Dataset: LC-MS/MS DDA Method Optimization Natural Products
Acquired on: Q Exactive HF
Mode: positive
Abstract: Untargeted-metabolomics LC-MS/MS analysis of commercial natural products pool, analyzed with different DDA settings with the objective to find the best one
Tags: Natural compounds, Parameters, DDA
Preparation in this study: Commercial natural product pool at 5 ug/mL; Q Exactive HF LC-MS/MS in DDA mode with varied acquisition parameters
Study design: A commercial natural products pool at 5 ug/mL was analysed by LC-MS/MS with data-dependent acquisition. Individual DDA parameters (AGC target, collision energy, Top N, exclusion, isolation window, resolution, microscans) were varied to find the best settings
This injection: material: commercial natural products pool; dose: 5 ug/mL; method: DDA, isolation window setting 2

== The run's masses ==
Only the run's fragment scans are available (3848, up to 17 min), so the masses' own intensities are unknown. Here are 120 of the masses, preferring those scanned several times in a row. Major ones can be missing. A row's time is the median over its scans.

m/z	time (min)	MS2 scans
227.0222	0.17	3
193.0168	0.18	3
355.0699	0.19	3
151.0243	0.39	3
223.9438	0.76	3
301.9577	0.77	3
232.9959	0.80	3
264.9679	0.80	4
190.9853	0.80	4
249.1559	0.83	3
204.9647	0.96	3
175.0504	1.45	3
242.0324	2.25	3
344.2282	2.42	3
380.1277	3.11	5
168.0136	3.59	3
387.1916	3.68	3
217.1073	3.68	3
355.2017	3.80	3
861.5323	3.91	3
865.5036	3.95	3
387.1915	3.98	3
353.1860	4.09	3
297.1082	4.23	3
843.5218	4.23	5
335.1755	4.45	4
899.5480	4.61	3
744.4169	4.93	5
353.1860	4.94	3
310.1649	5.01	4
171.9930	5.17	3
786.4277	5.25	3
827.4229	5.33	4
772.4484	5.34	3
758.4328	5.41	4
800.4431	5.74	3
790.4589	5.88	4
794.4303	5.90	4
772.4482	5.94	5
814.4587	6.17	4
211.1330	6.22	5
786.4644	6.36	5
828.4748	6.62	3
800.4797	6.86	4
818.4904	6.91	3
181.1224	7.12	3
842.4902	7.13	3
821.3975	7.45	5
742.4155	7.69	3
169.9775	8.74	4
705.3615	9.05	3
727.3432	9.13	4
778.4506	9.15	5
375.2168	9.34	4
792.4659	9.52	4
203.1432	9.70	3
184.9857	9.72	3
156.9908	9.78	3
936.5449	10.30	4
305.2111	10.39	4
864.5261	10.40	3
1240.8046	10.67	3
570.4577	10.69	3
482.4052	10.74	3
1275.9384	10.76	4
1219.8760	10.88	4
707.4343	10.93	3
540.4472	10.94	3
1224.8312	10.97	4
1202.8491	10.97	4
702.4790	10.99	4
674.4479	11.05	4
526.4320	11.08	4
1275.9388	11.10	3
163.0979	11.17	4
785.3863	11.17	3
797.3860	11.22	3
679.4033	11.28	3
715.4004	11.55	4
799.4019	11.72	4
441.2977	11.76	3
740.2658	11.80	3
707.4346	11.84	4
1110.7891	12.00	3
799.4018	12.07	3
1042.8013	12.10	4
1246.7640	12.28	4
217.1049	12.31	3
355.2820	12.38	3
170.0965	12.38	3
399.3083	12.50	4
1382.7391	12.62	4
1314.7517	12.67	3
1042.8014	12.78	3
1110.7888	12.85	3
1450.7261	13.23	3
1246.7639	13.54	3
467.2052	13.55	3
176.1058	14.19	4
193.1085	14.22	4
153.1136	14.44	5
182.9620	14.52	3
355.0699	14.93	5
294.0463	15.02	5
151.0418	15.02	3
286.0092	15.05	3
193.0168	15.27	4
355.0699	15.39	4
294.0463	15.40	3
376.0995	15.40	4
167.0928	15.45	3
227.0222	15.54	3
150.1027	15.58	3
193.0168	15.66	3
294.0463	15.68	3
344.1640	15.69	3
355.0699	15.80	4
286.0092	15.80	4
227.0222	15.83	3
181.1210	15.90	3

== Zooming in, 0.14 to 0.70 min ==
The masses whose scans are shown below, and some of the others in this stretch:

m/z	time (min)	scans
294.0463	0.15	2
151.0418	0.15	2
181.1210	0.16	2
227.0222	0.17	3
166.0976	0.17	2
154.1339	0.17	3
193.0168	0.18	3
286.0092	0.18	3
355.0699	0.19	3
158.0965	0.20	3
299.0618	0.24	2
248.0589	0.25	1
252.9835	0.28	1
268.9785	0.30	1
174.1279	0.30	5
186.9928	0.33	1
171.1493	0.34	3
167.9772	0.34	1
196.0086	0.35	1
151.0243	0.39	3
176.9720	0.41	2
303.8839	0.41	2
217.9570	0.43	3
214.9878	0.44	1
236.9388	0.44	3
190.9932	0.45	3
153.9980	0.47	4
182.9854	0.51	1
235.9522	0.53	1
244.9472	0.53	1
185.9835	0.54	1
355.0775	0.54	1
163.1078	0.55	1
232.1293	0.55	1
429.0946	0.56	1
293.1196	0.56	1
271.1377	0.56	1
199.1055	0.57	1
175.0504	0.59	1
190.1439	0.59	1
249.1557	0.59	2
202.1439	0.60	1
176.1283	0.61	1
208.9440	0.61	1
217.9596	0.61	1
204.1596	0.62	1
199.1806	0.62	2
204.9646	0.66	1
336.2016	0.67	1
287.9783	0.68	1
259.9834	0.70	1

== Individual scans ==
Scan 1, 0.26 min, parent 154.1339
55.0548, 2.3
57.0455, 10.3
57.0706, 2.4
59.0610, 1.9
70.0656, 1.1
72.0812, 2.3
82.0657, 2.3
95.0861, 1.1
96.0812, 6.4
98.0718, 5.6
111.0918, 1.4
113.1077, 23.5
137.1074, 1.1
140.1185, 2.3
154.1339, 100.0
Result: The ion is C8H16N3+. (p = 0.93).
Assigned peaks:
55.0548 C4H7+
57.0455 C2H5N2+
57.0706 C4H9+
59.0610 C2H7N2+
70.0656 C4H8N+
72.0812 C4H10N+
82.0657 C5H8N+
95.0861 C7H11+
96.0812 C6H10N+
98.0718 C4H8N3+
111.0918 C6H11N2+
113.1077 C6H13N2+
137.1074 C8H13N2+
140.1185 C7H14N3+
154.1339 C8H16N3+ (precursor)

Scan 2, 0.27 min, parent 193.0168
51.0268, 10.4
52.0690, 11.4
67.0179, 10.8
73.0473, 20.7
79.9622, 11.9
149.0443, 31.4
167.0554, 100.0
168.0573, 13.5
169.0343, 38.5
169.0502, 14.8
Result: Reads as siloxane background ion. (p = 0.95)

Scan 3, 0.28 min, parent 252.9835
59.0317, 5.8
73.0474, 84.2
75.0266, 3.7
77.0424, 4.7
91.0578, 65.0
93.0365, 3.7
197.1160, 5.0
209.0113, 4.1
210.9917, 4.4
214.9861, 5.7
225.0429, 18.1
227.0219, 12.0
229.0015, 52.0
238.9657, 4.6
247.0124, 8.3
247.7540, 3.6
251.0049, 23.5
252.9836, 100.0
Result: Reads as metal adduct ion. (p = 0.91)

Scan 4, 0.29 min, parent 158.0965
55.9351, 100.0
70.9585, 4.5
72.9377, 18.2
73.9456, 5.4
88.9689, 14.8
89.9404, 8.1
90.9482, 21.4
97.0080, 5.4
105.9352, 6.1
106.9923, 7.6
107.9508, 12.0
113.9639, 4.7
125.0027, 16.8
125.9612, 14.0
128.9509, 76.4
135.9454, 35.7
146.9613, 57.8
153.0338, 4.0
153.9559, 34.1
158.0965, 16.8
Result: Ion formula probably C11H12N+. May be an in-source fragment. Some main peaks are unassigned, so the spectrum may be mixed.

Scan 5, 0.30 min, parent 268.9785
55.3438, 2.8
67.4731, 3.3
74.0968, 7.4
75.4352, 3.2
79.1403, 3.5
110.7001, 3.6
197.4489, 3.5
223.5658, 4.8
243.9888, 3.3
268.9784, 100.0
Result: Reads as inorganic or metal-containing ion. A better scan would help confirm this. (p = 0.78)

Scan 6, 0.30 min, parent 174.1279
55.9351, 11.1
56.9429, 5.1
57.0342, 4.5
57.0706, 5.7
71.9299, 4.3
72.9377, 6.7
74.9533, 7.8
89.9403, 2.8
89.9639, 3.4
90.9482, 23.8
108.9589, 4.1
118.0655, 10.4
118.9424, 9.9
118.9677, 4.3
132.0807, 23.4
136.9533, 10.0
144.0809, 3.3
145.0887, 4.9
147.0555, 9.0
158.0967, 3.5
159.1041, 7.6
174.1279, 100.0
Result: Ion C12H16N+, likely [M+H]+ of C12H15N; structure open.

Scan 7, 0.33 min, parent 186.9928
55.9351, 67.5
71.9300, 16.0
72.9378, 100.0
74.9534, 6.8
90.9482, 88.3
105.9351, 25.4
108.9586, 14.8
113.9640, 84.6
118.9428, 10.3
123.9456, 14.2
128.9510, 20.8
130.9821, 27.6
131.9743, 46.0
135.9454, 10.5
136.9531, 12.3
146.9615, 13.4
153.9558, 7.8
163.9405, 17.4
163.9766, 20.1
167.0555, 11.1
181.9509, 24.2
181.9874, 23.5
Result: Reads as inorganic or metal-containing ion. (p = 0.80)

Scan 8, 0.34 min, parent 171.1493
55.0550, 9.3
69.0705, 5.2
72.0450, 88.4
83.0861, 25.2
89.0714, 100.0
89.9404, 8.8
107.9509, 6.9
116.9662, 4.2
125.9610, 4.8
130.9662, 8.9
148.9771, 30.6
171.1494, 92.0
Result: [M+H]+ of C9H18N2O; best candidate, uncertain: 3-Cyclohexyl-1,1-dimethylurea, CN(C)C(=O)NC1CCCCC1. (p = 0.60).
Assigned peaks:
55.0550 C4H7+
69.0705 C5H9+
72.0450 C3H6NO+
83.0861 C6H11+
89.0714 C3H9N2O+
171.1494 C9H19N2O+ (precursor)
Structure candidates for C9H18N2O [M+H]+, most likely first:
60% 3-Cyclohexyl-1,1-dimethylurea, CN(C)C(=O)NC1CCCCC1
40% not listed

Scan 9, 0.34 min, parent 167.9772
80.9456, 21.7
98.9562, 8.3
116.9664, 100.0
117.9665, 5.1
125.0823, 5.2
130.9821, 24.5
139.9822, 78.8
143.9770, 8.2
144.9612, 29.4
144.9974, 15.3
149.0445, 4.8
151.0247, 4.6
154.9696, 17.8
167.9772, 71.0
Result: Reads as inorganic or metal-containing ion. (p = 0.80)

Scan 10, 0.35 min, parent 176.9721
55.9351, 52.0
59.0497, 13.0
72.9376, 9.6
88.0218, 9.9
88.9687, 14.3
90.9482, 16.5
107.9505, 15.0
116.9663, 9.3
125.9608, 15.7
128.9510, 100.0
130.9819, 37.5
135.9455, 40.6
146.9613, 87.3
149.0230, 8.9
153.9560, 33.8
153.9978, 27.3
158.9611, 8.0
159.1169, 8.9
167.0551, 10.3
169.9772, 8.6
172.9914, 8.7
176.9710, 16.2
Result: Reads as inorganic or metal-containing ion. (p = 0.80)

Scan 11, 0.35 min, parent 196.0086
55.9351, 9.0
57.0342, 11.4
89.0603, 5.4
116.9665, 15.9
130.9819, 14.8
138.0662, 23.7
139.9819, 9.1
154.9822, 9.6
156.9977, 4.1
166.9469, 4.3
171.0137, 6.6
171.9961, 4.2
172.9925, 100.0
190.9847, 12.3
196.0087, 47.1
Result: Reads as inorganic or metal-containing ion. (p = 0.80)

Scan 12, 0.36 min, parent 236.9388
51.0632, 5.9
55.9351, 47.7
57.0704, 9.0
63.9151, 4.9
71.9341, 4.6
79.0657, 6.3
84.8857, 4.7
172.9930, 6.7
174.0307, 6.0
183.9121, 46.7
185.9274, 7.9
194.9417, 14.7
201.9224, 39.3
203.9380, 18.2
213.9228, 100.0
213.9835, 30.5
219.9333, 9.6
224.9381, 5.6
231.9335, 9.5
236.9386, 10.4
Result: Reads as inorganic or metal-containing ion. (p = 0.80)

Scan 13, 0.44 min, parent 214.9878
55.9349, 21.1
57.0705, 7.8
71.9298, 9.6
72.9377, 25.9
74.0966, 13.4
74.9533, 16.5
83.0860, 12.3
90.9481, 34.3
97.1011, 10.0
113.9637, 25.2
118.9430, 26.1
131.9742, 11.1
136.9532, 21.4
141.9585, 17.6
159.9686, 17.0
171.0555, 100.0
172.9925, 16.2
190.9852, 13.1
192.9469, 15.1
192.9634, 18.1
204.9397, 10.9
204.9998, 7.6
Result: Reads as inorganic or metal-containing ion. (p = 0.80)

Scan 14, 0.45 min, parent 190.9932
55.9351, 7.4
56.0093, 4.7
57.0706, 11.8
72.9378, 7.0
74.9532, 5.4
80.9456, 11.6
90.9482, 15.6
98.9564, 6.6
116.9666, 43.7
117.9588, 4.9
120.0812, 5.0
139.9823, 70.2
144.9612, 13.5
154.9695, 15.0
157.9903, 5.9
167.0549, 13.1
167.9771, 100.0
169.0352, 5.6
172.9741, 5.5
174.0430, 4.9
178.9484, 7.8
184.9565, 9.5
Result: Reads as inorganic or metal-containing ion. (p = 0.80)

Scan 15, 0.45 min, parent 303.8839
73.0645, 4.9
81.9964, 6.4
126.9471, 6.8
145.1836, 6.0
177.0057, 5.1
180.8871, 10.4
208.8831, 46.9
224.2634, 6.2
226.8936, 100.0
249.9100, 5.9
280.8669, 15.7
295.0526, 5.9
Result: Reads as inorganic or metal-containing ion. (p = 0.80)

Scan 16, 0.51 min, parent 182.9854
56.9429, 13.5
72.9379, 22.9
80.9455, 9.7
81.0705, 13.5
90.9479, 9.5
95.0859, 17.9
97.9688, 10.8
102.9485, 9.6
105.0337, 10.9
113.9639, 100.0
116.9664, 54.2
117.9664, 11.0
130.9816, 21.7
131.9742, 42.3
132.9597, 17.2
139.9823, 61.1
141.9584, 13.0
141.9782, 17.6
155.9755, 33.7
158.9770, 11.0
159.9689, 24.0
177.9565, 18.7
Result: Reads as inorganic or metal-containing ion. (p = 0.65)

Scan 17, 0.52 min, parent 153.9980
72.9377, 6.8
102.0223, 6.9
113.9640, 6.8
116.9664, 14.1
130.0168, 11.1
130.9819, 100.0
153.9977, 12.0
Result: Reads as inorganic or metal-containing ion. A better scan would help confirm this. (p = 0.78)

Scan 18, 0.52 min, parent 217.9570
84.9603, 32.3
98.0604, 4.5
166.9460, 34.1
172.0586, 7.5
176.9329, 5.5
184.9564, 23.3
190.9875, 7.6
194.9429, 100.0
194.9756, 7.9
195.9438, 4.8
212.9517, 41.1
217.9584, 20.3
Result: Reads as inorganic or metal-containing ion. (p = 0.80)

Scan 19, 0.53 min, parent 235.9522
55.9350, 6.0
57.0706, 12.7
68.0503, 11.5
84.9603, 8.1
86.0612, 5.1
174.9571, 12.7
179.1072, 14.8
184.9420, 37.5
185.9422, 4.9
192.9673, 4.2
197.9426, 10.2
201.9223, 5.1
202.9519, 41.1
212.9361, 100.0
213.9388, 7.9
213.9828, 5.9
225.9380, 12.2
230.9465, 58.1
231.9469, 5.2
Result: Reads as inorganic or metal-containing ion. (p = 0.80)

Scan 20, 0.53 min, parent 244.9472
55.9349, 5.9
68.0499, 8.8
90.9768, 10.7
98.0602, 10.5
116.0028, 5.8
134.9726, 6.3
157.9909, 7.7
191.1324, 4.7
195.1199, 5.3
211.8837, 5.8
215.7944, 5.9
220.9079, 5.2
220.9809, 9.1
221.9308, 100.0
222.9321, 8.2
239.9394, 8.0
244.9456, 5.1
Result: Reads as inorganic or metal-containing ion. (p = 0.80)

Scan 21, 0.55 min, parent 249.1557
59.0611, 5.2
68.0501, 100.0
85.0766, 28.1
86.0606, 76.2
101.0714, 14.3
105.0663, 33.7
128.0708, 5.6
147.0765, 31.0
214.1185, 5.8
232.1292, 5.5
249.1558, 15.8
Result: Level 2: Negamycin | C9H20N4O4 | [M+H]+ | N(C(=O)CC(N)CC(O)CN)N(C)CC(=O)O No standard was run, so an isomer is possible. Compound class: Organic acids and derivatives / Carboxylic acids and derivatives.
Assigned peaks:
59.0611 C2H7N2+
68.0501 C4H6N+
85.0766 C4H9N2+
86.0606 C4H8NO+
101.0714 C4H9N2O+
105.0663 C3H9N2O2+
128.0708 C6H10NO2+
147.0765 C5H11N2O3+ (piece *CC(=O)NN(C)CC(=O)O)
214.1185 C9H16N3O3+
232.1292 C9H18N3O4+
249.1558 C9H21N4O4+ (precursor)

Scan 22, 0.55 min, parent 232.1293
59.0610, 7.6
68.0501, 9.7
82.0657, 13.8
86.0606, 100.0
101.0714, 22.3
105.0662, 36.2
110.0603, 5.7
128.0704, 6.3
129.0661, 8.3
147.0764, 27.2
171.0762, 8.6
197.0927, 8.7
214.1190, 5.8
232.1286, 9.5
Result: Elutes with scan 21, and the two masses fit one molecule, C9H20N4O4, as [M+H]+ there and [M+H-NH3]+ here. The ion is then C9H18N3O4+.
Assigned peaks:
59.0610 C2H7N2+
68.0501 C4H6N+
82.0657 C5H8N+
86.0606 C4H8NO+
101.0714 C4H9N2O+
105.0662 C3H9N2O2+
110.0603 C6H8NO+
128.0704 C6H10NO2+
129.0661 C5H9N2O2+
147.0764 C5H11N2O3+
171.0762 C7H11N2O3+
197.0927 C9H13N2O3+
214.1190 C9H16N3O3+
232.1286 C9H18N3O4+ (precursor)

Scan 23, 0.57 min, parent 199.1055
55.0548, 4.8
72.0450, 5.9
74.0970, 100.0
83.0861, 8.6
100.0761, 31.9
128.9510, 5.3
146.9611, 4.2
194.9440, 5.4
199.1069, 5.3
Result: The ion is C7H16N2NaO3+. (p = 0.93). Likely class: Carboxylic acids and derivatives. This ion alone may not settle the call.
Assigned peaks:
55.0548 C4H7+
72.0450 C3H6NO+
74.0970 C4H12N+
83.0861 C6H11+
100.0761 C5H10NO+
199.1069 C7H16N2NaO3+ (precursor)

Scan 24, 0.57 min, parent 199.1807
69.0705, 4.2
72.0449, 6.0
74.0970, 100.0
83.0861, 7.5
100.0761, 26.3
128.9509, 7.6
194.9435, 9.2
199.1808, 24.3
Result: Ion C11H23N2O+, likely [M+H]+ of C11H22N2O; structure open. (p = 0.96). Likely class: Organic carbonic acids and derivatives.
Assigned peaks:
69.0705 C5H9+
72.0449 C3H6NO+
74.0970 C4H12N+
83.0861 C6H11+
100.0761 C5H10NO+
199.1808 C11H23N2O+ (precursor)
Structure candidates for C11H22N2O [M+H]+, most likely first:
45% 3-cyclohexyl-1,1-diethylurea, CCN(CC)C(=O)NC1CCCCC1
55% not listed

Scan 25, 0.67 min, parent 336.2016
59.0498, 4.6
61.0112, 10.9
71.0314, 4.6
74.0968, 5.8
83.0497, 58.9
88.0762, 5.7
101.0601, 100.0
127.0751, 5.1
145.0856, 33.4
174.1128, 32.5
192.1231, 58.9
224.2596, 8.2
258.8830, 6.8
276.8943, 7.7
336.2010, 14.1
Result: Ion formula probably C15H30NO7+. (p = 0.80).
Assigned peaks:
59.0498 C3H7O+
74.0968 C4H12N+
83.0497 C5H7O+
88.0762 C4H10NO+
101.0601 C5H9O2+
127.0751 C7H11O2+
145.0856 C7H13O3+
174.1128 C8H16NO3+
192.1231 C8H18NO4+
336.2010 C15H30NO7+ (precursor)

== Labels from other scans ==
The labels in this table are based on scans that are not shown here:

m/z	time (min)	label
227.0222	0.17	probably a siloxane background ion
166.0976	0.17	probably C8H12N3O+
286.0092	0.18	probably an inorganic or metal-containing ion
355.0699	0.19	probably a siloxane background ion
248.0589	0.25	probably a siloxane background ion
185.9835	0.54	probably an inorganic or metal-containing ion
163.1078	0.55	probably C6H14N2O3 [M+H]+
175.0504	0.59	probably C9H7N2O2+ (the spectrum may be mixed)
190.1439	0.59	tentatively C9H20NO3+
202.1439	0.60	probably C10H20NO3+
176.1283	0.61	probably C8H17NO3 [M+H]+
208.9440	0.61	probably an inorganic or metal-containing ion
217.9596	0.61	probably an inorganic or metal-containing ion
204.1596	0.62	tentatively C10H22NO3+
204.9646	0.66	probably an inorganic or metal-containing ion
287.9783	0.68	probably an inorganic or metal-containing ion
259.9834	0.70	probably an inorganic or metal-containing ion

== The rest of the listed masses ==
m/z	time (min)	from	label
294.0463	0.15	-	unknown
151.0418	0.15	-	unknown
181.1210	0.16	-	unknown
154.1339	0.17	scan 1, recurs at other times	C8H16N3+ (perhaps background, or a peak's tail)
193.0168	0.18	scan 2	probably a siloxane background ion
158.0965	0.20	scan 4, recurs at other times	tentatively C11H12N+ (the spectrum may be mixed) (perhaps background, or a peak's tail)
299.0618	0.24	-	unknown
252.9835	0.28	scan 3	probably a metal adduct ion
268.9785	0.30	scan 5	probably an inorganic or metal-containing ion
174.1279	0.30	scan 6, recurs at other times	probably C12H15N [M+H]+ (perhaps background, or a peak's tail)
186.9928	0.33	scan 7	probably an inorganic or metal-containing ion
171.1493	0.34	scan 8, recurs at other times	tentatively 3-Cyclohexyl-1,1-dimethylurea, C9H18N2O [M+H]+ (perhaps background, or a peak's tail)
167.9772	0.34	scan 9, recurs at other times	probably an inorganic or metal-containing ion (perhaps background, or a peak's tail)
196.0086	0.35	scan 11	probably an inorganic or metal-containing ion
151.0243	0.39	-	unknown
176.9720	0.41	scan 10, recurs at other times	probably an inorganic or metal-containing ion (perhaps background, or a peak's tail)
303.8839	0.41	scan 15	probably an inorganic or metal-containing ion
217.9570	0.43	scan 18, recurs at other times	probably an inorganic or metal-containing ion (perhaps background, or a peak's tail)
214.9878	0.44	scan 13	probably an inorganic or metal-containing ion
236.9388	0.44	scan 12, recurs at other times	probably an inorganic or metal-containing ion (perhaps background, or a peak's tail)
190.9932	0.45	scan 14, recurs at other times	probably an inorganic or metal-containing ion (perhaps background, or a peak's tail)
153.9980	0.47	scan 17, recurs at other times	probably an inorganic or metal-containing ion (perhaps background, or a peak's tail)
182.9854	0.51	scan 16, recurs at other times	probably an inorganic or metal-containing ion (perhaps background, or a peak's tail)
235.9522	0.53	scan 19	probably an inorganic or metal-containing ion
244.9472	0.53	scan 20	probably an inorganic or metal-containing ion
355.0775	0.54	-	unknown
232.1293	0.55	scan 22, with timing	probably [M+H-NH3]+ of the molecule that gives 249.1557 (putatively Negamycin)
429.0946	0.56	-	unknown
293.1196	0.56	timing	probably [M+2Na-H]+ of the molecule that gives 249.1557 (putatively Negamycin)
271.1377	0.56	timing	probably [M+Na]+ of the molecule that gives 249.1557 (putatively Negamycin)
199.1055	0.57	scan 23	probably C7H16N2NaO3+
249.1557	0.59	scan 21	putatively Negamycin, C9H20N4O4 [M+H]+
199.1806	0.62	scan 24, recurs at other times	probably C11H22N2O [M+H]+ (perhaps background, or a peak's tail)
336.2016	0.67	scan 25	tentatively C15H30NO7+

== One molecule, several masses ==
- At 0.59 min, 4 masses probably come from one molecule, putatively Negamycin (C9H20N4O4): 249.1557 [M+H]+, 271.1377 [M+Na]+, 293.1196 [M+2Na-H]+ and 232.1293 [M+H-NH3]+.